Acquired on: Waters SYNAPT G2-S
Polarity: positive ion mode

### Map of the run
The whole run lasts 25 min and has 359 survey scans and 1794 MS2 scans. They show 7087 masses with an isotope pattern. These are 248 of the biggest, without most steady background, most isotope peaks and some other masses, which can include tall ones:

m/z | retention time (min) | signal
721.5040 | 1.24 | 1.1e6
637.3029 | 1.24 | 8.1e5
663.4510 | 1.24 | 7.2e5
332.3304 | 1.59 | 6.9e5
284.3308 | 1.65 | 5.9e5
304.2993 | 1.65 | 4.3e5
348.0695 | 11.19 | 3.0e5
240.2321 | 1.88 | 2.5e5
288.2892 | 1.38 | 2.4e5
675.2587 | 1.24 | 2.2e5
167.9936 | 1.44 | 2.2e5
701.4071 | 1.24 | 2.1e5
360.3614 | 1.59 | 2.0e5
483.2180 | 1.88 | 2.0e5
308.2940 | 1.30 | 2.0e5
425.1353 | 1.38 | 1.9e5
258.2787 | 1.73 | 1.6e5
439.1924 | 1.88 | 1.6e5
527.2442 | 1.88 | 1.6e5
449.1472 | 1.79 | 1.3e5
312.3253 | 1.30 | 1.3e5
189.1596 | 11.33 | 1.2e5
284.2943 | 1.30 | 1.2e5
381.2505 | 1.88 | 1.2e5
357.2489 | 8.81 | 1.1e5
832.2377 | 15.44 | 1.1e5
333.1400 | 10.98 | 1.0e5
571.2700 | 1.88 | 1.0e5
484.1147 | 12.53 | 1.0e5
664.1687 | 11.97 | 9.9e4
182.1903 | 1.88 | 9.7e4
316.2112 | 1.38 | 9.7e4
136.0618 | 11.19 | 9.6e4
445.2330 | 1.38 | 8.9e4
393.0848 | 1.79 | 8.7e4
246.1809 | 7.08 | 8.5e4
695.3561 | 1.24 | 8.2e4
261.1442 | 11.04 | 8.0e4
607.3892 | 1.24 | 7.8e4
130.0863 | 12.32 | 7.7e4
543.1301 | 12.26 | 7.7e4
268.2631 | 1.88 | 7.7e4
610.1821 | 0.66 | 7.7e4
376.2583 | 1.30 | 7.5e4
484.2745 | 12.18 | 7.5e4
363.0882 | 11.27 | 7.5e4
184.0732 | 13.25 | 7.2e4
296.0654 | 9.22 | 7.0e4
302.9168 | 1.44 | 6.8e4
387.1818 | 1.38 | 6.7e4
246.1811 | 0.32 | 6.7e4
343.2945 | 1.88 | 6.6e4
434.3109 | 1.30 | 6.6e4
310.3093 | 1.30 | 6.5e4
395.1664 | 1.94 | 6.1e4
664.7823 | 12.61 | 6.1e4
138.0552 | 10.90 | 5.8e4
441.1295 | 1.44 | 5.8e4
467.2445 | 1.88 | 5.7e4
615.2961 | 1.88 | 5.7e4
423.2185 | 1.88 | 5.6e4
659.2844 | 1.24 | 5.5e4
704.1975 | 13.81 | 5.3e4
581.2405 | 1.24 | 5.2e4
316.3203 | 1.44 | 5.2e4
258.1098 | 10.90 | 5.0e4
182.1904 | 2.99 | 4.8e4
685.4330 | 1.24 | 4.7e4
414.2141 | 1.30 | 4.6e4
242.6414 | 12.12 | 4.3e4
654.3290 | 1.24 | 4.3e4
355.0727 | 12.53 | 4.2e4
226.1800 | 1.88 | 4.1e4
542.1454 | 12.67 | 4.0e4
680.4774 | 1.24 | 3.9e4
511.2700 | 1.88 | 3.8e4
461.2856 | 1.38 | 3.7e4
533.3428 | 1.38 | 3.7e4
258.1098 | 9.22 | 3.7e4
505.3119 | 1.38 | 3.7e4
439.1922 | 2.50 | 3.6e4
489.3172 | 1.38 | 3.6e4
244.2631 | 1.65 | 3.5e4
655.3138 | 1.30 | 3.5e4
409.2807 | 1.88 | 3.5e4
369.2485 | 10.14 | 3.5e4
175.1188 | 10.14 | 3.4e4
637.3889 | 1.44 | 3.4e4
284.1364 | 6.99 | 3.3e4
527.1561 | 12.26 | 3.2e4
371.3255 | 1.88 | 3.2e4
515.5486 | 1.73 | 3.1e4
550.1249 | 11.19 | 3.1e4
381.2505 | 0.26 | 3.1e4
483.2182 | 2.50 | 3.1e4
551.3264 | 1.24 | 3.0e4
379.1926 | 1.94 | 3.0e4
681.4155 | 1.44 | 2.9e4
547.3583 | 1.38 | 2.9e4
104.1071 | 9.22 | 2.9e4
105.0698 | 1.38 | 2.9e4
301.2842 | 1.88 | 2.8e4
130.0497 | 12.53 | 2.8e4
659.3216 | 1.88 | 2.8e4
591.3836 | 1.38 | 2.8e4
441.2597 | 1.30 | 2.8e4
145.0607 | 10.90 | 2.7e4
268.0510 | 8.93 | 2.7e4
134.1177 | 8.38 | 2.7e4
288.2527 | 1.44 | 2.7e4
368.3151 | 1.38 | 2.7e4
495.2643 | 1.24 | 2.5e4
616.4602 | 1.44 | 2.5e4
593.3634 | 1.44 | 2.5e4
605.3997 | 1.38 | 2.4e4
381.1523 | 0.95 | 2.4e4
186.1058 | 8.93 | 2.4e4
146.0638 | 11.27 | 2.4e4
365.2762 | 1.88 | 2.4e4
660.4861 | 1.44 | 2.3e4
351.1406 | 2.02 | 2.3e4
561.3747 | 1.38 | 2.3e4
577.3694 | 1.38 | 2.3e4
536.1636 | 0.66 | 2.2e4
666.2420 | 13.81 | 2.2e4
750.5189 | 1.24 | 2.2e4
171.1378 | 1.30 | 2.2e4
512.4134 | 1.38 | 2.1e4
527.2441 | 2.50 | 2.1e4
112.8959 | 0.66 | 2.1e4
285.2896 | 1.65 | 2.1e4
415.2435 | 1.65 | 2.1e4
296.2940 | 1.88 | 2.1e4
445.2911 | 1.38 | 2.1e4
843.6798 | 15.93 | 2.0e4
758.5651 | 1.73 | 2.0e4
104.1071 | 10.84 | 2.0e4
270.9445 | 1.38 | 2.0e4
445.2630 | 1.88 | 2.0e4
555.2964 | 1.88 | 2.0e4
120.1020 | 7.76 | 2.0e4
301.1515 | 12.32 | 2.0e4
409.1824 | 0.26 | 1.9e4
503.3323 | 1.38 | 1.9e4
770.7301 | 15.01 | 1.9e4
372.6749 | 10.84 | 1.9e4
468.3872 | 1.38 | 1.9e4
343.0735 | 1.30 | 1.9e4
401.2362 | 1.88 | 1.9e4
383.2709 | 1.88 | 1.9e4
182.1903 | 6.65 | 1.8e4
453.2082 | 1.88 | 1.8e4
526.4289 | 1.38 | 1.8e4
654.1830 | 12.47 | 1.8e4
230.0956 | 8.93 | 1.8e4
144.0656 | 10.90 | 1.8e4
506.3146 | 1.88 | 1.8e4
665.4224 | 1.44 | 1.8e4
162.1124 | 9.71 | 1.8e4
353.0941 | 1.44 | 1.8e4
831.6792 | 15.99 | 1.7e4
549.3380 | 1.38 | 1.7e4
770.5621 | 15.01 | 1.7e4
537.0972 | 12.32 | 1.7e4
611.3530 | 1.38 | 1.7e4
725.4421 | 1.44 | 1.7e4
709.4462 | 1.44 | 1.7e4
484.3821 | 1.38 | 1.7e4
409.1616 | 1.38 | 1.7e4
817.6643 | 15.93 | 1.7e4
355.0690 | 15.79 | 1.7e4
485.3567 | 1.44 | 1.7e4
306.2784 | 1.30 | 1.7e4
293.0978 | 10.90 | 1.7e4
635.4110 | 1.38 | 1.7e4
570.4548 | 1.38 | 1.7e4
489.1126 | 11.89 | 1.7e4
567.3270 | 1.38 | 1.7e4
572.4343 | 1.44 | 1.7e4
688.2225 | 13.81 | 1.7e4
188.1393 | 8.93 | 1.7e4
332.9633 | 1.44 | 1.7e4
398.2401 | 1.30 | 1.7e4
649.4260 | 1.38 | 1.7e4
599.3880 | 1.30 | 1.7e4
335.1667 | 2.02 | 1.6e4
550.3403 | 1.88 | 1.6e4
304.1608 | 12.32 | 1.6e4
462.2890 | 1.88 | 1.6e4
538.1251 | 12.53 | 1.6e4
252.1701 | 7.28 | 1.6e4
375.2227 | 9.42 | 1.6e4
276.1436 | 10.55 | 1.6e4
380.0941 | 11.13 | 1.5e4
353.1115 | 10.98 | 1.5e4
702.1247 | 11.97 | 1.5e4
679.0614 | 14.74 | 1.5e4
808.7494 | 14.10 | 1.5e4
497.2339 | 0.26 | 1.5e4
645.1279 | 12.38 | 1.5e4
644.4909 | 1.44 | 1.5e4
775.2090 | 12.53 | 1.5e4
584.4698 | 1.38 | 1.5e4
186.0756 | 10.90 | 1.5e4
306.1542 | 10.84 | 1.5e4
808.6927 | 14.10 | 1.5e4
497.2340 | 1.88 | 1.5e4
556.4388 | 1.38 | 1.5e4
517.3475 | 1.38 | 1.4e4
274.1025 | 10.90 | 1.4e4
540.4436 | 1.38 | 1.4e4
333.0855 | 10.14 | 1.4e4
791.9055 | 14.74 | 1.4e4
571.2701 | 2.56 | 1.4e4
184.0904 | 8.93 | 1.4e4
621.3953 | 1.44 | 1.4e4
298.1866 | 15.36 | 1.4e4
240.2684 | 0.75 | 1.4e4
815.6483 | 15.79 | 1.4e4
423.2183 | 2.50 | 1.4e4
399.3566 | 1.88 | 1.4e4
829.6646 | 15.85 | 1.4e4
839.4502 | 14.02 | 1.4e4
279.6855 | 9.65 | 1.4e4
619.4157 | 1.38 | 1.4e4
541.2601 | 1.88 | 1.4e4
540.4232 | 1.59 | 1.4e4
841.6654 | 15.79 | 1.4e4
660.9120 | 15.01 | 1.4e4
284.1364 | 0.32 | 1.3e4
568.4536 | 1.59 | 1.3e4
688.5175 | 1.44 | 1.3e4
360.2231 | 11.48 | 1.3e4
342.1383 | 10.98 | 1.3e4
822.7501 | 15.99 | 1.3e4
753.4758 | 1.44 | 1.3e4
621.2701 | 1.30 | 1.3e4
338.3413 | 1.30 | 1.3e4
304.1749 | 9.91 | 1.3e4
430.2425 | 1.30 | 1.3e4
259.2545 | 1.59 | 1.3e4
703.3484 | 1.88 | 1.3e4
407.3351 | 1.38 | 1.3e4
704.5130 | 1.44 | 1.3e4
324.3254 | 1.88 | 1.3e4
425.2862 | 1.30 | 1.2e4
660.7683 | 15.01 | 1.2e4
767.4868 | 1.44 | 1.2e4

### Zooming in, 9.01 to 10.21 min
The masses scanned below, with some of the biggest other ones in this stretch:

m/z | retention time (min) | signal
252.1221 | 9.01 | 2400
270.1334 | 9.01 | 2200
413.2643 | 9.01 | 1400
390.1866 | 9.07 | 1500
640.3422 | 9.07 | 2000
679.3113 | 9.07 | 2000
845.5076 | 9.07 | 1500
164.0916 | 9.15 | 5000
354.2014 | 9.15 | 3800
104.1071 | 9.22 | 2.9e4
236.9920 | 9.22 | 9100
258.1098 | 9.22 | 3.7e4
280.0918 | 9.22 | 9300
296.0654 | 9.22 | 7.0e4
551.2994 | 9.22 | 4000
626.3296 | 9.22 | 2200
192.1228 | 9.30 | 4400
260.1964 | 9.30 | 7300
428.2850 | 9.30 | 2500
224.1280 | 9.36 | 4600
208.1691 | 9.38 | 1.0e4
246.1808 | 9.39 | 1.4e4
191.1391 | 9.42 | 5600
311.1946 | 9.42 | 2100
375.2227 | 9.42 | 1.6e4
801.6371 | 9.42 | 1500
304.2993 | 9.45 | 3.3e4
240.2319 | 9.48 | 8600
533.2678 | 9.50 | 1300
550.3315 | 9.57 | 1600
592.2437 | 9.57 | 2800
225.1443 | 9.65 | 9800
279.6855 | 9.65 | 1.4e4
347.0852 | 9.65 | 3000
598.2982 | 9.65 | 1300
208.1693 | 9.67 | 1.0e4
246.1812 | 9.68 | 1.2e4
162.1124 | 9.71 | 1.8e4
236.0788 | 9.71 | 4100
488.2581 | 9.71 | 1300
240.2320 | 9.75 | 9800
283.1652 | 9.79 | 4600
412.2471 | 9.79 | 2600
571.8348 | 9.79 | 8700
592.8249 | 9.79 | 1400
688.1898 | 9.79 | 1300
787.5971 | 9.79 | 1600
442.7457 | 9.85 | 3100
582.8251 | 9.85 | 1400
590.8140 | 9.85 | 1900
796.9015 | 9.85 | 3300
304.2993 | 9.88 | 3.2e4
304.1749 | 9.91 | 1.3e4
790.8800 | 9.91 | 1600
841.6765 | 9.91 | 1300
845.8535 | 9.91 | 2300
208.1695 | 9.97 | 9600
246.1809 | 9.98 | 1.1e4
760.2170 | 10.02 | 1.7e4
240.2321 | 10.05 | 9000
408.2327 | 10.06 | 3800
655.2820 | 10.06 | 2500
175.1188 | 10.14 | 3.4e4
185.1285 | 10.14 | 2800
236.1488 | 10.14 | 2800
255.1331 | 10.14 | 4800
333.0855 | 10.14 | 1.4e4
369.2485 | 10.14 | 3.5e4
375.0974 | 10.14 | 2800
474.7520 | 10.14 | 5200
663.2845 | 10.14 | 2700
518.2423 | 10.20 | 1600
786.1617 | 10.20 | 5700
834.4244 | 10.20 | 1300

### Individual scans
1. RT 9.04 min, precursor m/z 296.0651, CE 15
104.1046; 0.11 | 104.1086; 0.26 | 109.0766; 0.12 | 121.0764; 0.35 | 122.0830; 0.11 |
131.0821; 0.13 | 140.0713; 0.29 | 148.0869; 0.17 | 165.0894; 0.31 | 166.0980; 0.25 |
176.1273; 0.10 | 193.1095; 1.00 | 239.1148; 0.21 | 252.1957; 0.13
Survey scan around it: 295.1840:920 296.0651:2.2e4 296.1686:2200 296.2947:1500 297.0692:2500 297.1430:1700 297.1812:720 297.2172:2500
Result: Ion formula C8H20KNO6P+; adduct and structure open. This ion alone may not settle the call.

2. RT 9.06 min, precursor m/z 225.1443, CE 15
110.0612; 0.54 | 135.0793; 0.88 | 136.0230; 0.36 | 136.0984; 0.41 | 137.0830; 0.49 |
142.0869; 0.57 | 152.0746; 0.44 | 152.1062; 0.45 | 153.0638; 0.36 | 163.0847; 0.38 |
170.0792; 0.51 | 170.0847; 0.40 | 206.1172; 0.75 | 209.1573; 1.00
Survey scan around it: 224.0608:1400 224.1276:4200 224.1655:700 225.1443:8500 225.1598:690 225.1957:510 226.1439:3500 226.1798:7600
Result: Unknown.

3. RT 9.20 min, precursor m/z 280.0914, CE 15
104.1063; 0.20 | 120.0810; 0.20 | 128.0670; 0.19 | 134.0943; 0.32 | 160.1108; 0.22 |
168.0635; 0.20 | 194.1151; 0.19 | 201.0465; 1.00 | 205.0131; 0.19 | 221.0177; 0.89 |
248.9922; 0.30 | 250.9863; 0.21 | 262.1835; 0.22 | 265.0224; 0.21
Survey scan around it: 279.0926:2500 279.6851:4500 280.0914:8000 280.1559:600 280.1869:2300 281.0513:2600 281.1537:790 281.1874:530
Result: Comes out with scan 1, and together they fit one molecule, C8H20NO6P, as [M+K]+ there and [M+Na]+ here. The ion is then C8H20NNaO6P+.

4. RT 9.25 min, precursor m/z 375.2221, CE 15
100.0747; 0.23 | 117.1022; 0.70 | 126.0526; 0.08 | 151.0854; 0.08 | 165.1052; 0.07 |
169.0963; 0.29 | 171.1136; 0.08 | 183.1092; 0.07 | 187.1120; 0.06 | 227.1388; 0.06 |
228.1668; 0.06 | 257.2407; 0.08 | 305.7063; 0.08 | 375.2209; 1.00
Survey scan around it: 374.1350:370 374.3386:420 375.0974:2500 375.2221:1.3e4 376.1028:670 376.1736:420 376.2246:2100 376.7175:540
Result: Fragments with one fitting formula: 117.1022 C5H13N2O+.

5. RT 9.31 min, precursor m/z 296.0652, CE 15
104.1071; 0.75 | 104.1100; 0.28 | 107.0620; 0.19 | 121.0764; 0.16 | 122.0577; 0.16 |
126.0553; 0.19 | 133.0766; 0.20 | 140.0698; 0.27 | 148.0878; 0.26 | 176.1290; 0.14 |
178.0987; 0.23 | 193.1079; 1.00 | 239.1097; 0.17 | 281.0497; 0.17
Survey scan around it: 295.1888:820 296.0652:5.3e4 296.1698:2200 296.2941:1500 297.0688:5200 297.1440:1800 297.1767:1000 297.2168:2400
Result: Ion formula C8H20KNO6P+; adduct and structure open. This ion alone may not settle the call.

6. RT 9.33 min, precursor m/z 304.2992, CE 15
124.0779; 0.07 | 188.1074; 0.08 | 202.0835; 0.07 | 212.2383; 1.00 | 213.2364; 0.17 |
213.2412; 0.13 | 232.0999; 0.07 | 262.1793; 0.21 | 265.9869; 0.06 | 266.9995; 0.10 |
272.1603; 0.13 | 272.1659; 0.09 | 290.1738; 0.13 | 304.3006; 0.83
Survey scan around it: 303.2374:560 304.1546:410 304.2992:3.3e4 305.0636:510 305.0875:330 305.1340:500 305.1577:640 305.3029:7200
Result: [M]+ of C21H38N; a weak lead is Benzododecinium, CCCCCCCCCCCC[N+](C)(C)Cc1ccccc1 or something close to it. Likely class: Benzene and substituted derivatives.
Peak assignments: m/z 304.3006 precursor | m/z 212.2383 C14H30N+ (loss of C7H8)

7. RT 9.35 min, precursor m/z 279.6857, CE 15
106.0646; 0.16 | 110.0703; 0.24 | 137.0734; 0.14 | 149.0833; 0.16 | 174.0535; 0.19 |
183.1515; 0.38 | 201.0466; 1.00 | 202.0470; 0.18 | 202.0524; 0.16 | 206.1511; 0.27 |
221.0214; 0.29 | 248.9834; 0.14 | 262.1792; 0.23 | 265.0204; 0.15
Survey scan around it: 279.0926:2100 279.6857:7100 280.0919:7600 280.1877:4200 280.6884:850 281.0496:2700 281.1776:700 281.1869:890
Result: No confident match or formula. The spectrum may be mixed.

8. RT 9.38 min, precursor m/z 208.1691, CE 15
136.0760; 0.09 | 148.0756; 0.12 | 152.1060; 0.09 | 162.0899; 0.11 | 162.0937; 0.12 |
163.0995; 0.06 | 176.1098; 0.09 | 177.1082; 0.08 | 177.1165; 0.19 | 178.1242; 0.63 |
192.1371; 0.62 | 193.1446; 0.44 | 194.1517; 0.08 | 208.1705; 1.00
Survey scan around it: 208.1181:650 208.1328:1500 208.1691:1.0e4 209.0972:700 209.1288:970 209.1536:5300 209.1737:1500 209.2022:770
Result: Tentative composition C13H22NO+. A better scan would help confirm this.

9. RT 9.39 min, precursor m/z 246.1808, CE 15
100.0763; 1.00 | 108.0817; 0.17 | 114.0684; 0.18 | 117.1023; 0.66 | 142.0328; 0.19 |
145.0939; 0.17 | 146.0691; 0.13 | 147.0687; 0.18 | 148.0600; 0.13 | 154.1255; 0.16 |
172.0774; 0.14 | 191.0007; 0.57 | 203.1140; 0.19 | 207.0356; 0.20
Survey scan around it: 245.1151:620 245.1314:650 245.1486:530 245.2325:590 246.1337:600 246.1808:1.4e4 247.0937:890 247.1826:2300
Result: Tentative composition C11H24N3O3+. This ion alone may not settle the call.

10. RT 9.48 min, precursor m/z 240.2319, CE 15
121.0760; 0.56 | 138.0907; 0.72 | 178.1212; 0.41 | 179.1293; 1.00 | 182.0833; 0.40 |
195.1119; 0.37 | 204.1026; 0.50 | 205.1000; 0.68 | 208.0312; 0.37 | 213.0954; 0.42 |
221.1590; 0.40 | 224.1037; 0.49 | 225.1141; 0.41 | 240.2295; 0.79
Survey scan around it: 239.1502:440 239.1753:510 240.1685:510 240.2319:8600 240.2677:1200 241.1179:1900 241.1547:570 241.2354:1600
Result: Unassigned.

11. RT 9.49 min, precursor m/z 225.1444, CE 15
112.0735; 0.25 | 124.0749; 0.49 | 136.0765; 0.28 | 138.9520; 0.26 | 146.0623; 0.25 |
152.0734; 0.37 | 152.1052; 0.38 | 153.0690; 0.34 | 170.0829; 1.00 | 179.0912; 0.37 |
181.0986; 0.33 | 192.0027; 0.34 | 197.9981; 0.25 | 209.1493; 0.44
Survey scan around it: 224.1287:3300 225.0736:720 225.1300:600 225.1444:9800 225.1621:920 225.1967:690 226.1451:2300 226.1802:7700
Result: No confident match or formula.

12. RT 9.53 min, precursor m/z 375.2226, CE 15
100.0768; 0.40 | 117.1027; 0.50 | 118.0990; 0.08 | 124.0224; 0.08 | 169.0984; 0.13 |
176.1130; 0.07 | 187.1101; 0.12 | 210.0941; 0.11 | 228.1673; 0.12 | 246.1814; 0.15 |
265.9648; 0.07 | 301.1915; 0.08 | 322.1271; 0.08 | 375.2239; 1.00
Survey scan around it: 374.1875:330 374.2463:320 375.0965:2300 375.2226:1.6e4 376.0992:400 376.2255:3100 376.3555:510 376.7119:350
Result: Precursor loses C5H7NO3 to 246.1814. Fragments with one fitting formula: 117.1027 C5H13N2O+, 100.0768 C5H10NO+.

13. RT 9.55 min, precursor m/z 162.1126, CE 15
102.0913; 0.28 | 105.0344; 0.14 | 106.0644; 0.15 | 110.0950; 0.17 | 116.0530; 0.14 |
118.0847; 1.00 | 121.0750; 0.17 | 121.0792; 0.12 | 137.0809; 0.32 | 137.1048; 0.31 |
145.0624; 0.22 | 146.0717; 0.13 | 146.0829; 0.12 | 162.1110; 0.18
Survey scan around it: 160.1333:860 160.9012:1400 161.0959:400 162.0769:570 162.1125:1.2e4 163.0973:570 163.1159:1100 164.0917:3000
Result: Tentative composition C7H16NO3+. A better scan would help confirm this. Much of the strong signal is not assigned to this ion.

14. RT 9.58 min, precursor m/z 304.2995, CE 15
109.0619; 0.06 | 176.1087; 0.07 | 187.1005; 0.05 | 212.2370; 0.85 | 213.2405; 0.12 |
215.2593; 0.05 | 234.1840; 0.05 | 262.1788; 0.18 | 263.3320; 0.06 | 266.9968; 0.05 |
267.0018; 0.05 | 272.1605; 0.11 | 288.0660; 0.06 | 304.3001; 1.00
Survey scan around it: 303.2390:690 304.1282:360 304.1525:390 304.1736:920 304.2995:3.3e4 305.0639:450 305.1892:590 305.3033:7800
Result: [M]+ of C21H38N; a weak lead is Benzododecinium, CCCCCCCCCCCC[N+](C)(C)Cc1ccccc1 or something close to it. Likely class: Benzene and substituted derivatives.
Peak assignments: m/z 304.3001 precursor | m/z 212.2370 C14H30N+ (loss of C7H8)

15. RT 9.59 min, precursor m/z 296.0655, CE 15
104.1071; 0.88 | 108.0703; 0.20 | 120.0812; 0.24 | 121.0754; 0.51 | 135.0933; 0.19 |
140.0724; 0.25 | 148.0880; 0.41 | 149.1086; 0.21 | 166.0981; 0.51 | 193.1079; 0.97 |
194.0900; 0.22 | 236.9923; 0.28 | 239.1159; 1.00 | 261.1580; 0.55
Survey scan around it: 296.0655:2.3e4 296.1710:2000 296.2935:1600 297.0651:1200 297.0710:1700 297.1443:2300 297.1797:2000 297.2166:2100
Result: Precursor loses C3H9N to 236.9923. Fragments with one fitting formula: 104.1071 C5H14NO+. Often a marker: 104.1071 (choline); isomers are possible.

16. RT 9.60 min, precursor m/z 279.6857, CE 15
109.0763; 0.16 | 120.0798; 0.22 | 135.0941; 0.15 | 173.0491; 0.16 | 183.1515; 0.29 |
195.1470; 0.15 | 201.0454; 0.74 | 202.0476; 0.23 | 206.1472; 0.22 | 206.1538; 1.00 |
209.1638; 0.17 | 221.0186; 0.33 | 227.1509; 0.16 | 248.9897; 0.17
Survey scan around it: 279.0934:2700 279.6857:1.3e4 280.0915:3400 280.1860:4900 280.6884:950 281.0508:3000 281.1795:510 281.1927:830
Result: Likely multiply charged ion. This ion alone may not settle the call. The spectrum may be mixed.

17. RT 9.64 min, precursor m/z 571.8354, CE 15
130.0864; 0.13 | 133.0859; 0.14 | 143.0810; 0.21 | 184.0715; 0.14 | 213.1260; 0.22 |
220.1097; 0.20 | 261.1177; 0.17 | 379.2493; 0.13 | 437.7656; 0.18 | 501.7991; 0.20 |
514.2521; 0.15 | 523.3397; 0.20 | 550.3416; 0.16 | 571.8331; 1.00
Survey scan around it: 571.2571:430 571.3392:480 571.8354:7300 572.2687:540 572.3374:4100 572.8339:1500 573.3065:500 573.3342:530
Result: Likely multiply charged ion. This ion alone may not settle the call. The spectrum may be mixed.

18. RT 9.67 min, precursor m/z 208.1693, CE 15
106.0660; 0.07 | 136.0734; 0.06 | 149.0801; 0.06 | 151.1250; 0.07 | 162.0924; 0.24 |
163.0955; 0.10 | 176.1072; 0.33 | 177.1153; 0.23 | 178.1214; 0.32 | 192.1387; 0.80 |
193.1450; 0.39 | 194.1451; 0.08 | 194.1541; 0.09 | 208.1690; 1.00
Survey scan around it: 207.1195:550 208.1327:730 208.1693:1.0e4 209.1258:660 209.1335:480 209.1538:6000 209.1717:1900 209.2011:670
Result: Tentative composition C13H22NO+. A better scan would help confirm this.

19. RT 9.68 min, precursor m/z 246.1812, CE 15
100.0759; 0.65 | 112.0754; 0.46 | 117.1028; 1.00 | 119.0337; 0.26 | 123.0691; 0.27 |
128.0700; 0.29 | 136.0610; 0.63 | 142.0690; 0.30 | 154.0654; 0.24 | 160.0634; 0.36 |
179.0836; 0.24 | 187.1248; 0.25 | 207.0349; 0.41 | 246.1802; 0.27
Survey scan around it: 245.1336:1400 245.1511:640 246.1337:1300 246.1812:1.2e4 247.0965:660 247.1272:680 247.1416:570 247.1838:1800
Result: Fragments with one fitting formula: 117.1028 C5H13N2O+.

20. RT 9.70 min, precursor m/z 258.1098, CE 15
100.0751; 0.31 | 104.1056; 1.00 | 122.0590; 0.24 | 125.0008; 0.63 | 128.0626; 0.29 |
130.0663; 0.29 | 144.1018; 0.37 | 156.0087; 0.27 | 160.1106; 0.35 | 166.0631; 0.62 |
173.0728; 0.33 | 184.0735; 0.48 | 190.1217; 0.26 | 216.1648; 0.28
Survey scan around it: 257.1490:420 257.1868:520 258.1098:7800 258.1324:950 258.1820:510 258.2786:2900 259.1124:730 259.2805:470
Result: This mass peaks at the same time as that of scan 1, and together they fit one molecule, C8H20NO6P, as [M+K]+ there and [M+H]+ here. So this ion is probably C8H21NO6P+.

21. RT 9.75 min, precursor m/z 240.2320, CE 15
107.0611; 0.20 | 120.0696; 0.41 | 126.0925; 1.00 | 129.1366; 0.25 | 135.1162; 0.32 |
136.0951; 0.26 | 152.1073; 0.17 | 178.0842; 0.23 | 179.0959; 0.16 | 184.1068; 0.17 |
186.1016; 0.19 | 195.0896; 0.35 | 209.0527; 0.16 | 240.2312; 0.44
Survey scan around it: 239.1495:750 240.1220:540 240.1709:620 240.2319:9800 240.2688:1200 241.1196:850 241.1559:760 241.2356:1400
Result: Tentative composition C15H30NO+. Much of the strong signal is not assigned to this ion.

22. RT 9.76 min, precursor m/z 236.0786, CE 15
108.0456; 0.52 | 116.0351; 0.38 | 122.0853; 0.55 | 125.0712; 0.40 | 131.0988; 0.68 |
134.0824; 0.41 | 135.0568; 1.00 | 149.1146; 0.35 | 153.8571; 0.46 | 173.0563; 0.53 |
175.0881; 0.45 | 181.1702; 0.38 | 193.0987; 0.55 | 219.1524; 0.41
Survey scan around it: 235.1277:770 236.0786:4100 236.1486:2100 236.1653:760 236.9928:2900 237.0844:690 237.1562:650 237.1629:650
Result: Fragments with one fitting formula: 116.0351 C4H6NO3+. The spectrum may be mixed.

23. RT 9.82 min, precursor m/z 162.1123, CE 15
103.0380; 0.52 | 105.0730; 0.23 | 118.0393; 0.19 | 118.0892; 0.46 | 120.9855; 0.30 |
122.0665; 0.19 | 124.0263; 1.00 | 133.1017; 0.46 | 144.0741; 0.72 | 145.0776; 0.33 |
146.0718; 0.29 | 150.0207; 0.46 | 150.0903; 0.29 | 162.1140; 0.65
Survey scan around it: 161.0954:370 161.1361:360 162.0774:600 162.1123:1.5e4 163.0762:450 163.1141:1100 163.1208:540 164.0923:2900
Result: Tentative composition C7H16NO3+. Much of the strong signal is not assigned to this ion.

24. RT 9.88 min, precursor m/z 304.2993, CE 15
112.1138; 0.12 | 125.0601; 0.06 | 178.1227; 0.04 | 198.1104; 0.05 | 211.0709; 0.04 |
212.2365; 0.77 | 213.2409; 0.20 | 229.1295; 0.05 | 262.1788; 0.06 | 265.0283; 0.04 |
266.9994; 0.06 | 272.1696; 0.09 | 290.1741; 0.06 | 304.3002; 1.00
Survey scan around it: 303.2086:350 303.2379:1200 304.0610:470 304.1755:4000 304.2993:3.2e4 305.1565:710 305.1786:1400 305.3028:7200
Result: [M]+ of C21H38N; a weak lead is Benzododecinium, CCCCCCCCCCCC[N+](C)(C)Cc1ccccc1 or something close to it. Likely class: Benzene and substituted derivatives.
Peak assignments: m/z 304.3002 precursor | m/z 212.2365 C14H30N+ (loss of C7H8)

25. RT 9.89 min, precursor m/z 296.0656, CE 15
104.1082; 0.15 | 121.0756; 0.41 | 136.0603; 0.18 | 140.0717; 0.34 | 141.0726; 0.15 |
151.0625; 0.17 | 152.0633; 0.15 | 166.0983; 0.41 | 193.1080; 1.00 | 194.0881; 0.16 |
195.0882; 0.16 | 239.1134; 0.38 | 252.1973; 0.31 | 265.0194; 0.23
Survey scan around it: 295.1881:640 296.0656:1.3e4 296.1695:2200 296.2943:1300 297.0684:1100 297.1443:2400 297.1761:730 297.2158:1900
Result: Tentative composition C8H20KNO6P+. This ion alone may not settle the call.

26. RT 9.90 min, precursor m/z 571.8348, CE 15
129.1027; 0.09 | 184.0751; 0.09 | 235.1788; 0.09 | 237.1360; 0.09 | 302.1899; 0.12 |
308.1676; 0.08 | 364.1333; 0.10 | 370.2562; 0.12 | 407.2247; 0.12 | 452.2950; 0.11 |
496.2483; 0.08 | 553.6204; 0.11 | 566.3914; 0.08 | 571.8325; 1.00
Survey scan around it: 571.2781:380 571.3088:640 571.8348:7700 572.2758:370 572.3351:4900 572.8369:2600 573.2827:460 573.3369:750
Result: Likely multiply charged ion. This ion alone may not settle the call. The spectrum may be mixed.

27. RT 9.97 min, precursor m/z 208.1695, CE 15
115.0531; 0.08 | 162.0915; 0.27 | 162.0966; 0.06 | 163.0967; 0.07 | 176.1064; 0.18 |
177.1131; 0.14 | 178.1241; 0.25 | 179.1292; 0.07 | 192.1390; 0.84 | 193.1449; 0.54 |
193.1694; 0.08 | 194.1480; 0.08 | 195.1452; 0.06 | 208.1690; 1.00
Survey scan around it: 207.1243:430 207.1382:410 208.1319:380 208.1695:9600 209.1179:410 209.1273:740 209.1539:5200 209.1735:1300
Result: Tentative composition C13H22NO+. A better scan would help confirm this.

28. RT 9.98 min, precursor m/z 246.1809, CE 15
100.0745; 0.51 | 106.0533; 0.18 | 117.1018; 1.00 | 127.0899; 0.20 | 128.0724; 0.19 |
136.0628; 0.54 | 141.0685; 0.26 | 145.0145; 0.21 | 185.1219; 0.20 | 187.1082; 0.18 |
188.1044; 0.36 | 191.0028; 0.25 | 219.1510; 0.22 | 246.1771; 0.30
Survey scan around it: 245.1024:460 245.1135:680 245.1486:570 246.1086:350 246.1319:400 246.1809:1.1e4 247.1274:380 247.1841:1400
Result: Precursor loses C3H9N to 187.1082. Fragments with one fitting formula: 117.1018 C5H13N2O+.

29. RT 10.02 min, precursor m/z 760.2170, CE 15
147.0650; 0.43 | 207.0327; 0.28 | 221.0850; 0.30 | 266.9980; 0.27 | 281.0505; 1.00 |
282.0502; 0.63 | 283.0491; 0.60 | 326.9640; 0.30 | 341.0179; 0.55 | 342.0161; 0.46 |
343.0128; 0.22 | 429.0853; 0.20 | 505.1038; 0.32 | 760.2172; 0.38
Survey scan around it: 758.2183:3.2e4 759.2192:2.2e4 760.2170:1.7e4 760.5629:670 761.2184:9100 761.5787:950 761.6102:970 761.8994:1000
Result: Likely siloxane background ion.

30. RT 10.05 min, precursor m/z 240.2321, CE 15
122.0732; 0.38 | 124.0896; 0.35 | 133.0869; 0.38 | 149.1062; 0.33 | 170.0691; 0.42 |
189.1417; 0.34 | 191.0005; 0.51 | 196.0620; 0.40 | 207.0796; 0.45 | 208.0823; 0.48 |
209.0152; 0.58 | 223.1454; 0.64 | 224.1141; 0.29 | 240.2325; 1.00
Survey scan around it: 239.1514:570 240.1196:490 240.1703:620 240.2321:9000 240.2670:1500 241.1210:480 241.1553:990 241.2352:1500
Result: No confident match or formula.

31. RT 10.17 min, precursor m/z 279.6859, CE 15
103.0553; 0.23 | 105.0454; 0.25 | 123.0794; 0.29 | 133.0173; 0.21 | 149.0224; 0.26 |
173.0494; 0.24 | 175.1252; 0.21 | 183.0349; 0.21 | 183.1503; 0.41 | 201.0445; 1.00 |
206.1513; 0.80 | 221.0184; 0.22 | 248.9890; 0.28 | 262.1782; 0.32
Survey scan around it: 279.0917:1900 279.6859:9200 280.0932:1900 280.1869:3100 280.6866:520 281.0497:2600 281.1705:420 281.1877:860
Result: No confident match or formula. The spectrum may be mixed.

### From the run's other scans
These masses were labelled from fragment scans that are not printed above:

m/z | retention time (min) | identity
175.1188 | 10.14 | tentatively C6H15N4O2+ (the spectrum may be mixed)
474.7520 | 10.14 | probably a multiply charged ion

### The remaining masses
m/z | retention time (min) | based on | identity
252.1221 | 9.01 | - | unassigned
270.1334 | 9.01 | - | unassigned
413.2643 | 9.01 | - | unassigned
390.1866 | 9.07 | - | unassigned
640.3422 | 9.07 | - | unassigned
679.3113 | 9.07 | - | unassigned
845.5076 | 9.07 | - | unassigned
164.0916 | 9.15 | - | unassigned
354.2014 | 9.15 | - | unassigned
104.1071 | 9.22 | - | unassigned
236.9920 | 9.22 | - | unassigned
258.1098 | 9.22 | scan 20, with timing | probably [M+H]+ of the molecule that gives 296.0654 (C8H20NO6P)
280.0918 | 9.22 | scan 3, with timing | probably [M+Na]+ of the molecule that gives 296.0654 (C8H20NO6P)
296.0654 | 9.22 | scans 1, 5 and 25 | probably C8H20KNO6P+, which with 258.1098 and 280.0918 fits [M+K]+ of C8H20NO6P
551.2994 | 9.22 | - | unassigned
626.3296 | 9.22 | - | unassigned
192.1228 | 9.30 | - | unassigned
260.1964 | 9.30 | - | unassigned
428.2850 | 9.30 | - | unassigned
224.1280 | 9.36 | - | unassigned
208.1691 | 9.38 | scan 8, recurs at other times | tentatively C13H22NO+ (perhaps background, or a peak's tail)
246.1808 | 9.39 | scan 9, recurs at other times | tentatively C11H24N3O3+ (perhaps background, or a peak's tail)
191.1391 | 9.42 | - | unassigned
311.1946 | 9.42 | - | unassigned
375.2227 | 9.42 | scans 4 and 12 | unassigned
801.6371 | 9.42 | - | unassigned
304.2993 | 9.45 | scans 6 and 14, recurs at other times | tentatively Benzododecinium or an isomer, C21H38N [M]+, usually a lab contaminant (perhaps background, or a peak's tail)
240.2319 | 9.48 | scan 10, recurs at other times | unassigned (perhaps background, or a peak's tail)
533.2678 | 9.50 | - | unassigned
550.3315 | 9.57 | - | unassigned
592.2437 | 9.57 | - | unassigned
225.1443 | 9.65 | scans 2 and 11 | unassigned
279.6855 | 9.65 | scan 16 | probably a multiply charged ion
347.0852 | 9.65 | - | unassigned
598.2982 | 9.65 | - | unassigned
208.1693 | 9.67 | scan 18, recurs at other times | tentatively C13H22NO+ (perhaps background, or a peak's tail)
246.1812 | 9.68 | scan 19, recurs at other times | unassigned (perhaps background, or a peak's tail)
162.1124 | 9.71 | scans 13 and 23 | tentatively C7H16NO3+ (the spectrum may be mixed)
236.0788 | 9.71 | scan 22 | unassigned
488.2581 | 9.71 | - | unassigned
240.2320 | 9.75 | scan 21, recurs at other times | tentatively C15H30NO+ (the spectrum may be mixed) (perhaps background, or a peak's tail)
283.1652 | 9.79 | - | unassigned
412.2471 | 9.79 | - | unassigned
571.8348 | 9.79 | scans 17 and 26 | probably a multiply charged ion
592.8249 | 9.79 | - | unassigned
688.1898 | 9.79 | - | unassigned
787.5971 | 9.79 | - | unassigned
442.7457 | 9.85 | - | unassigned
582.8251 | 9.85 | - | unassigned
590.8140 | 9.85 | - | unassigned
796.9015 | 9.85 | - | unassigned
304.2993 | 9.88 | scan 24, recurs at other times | tentatively Benzododecinium or an isomer, C21H38N [M]+, usually a lab contaminant (perhaps background, or a peak's tail)
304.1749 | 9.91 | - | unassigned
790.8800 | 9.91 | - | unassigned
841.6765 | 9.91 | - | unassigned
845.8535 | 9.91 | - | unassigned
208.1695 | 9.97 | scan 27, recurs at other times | tentatively C13H22NO+ (perhaps background, or a peak's tail)
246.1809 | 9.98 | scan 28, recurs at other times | unassigned (perhaps background, or a peak's tail)
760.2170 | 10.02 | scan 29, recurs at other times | probably a siloxane background ion (perhaps background, or a peak's tail)
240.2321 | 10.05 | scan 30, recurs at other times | unassigned (perhaps background, or a peak's tail)
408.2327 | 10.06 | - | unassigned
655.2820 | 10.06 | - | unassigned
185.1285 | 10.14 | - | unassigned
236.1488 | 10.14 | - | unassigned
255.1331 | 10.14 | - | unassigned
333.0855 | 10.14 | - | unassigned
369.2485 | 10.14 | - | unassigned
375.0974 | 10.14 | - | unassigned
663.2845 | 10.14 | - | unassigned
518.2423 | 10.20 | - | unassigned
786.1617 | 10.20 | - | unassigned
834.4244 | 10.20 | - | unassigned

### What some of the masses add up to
- At 9.22 min, 3 masses probably come from one molecule, C8H20NO6P: 296.0654 [M+K]+, 258.1098 [M+H]+ and 280.0918 [M+Na]+.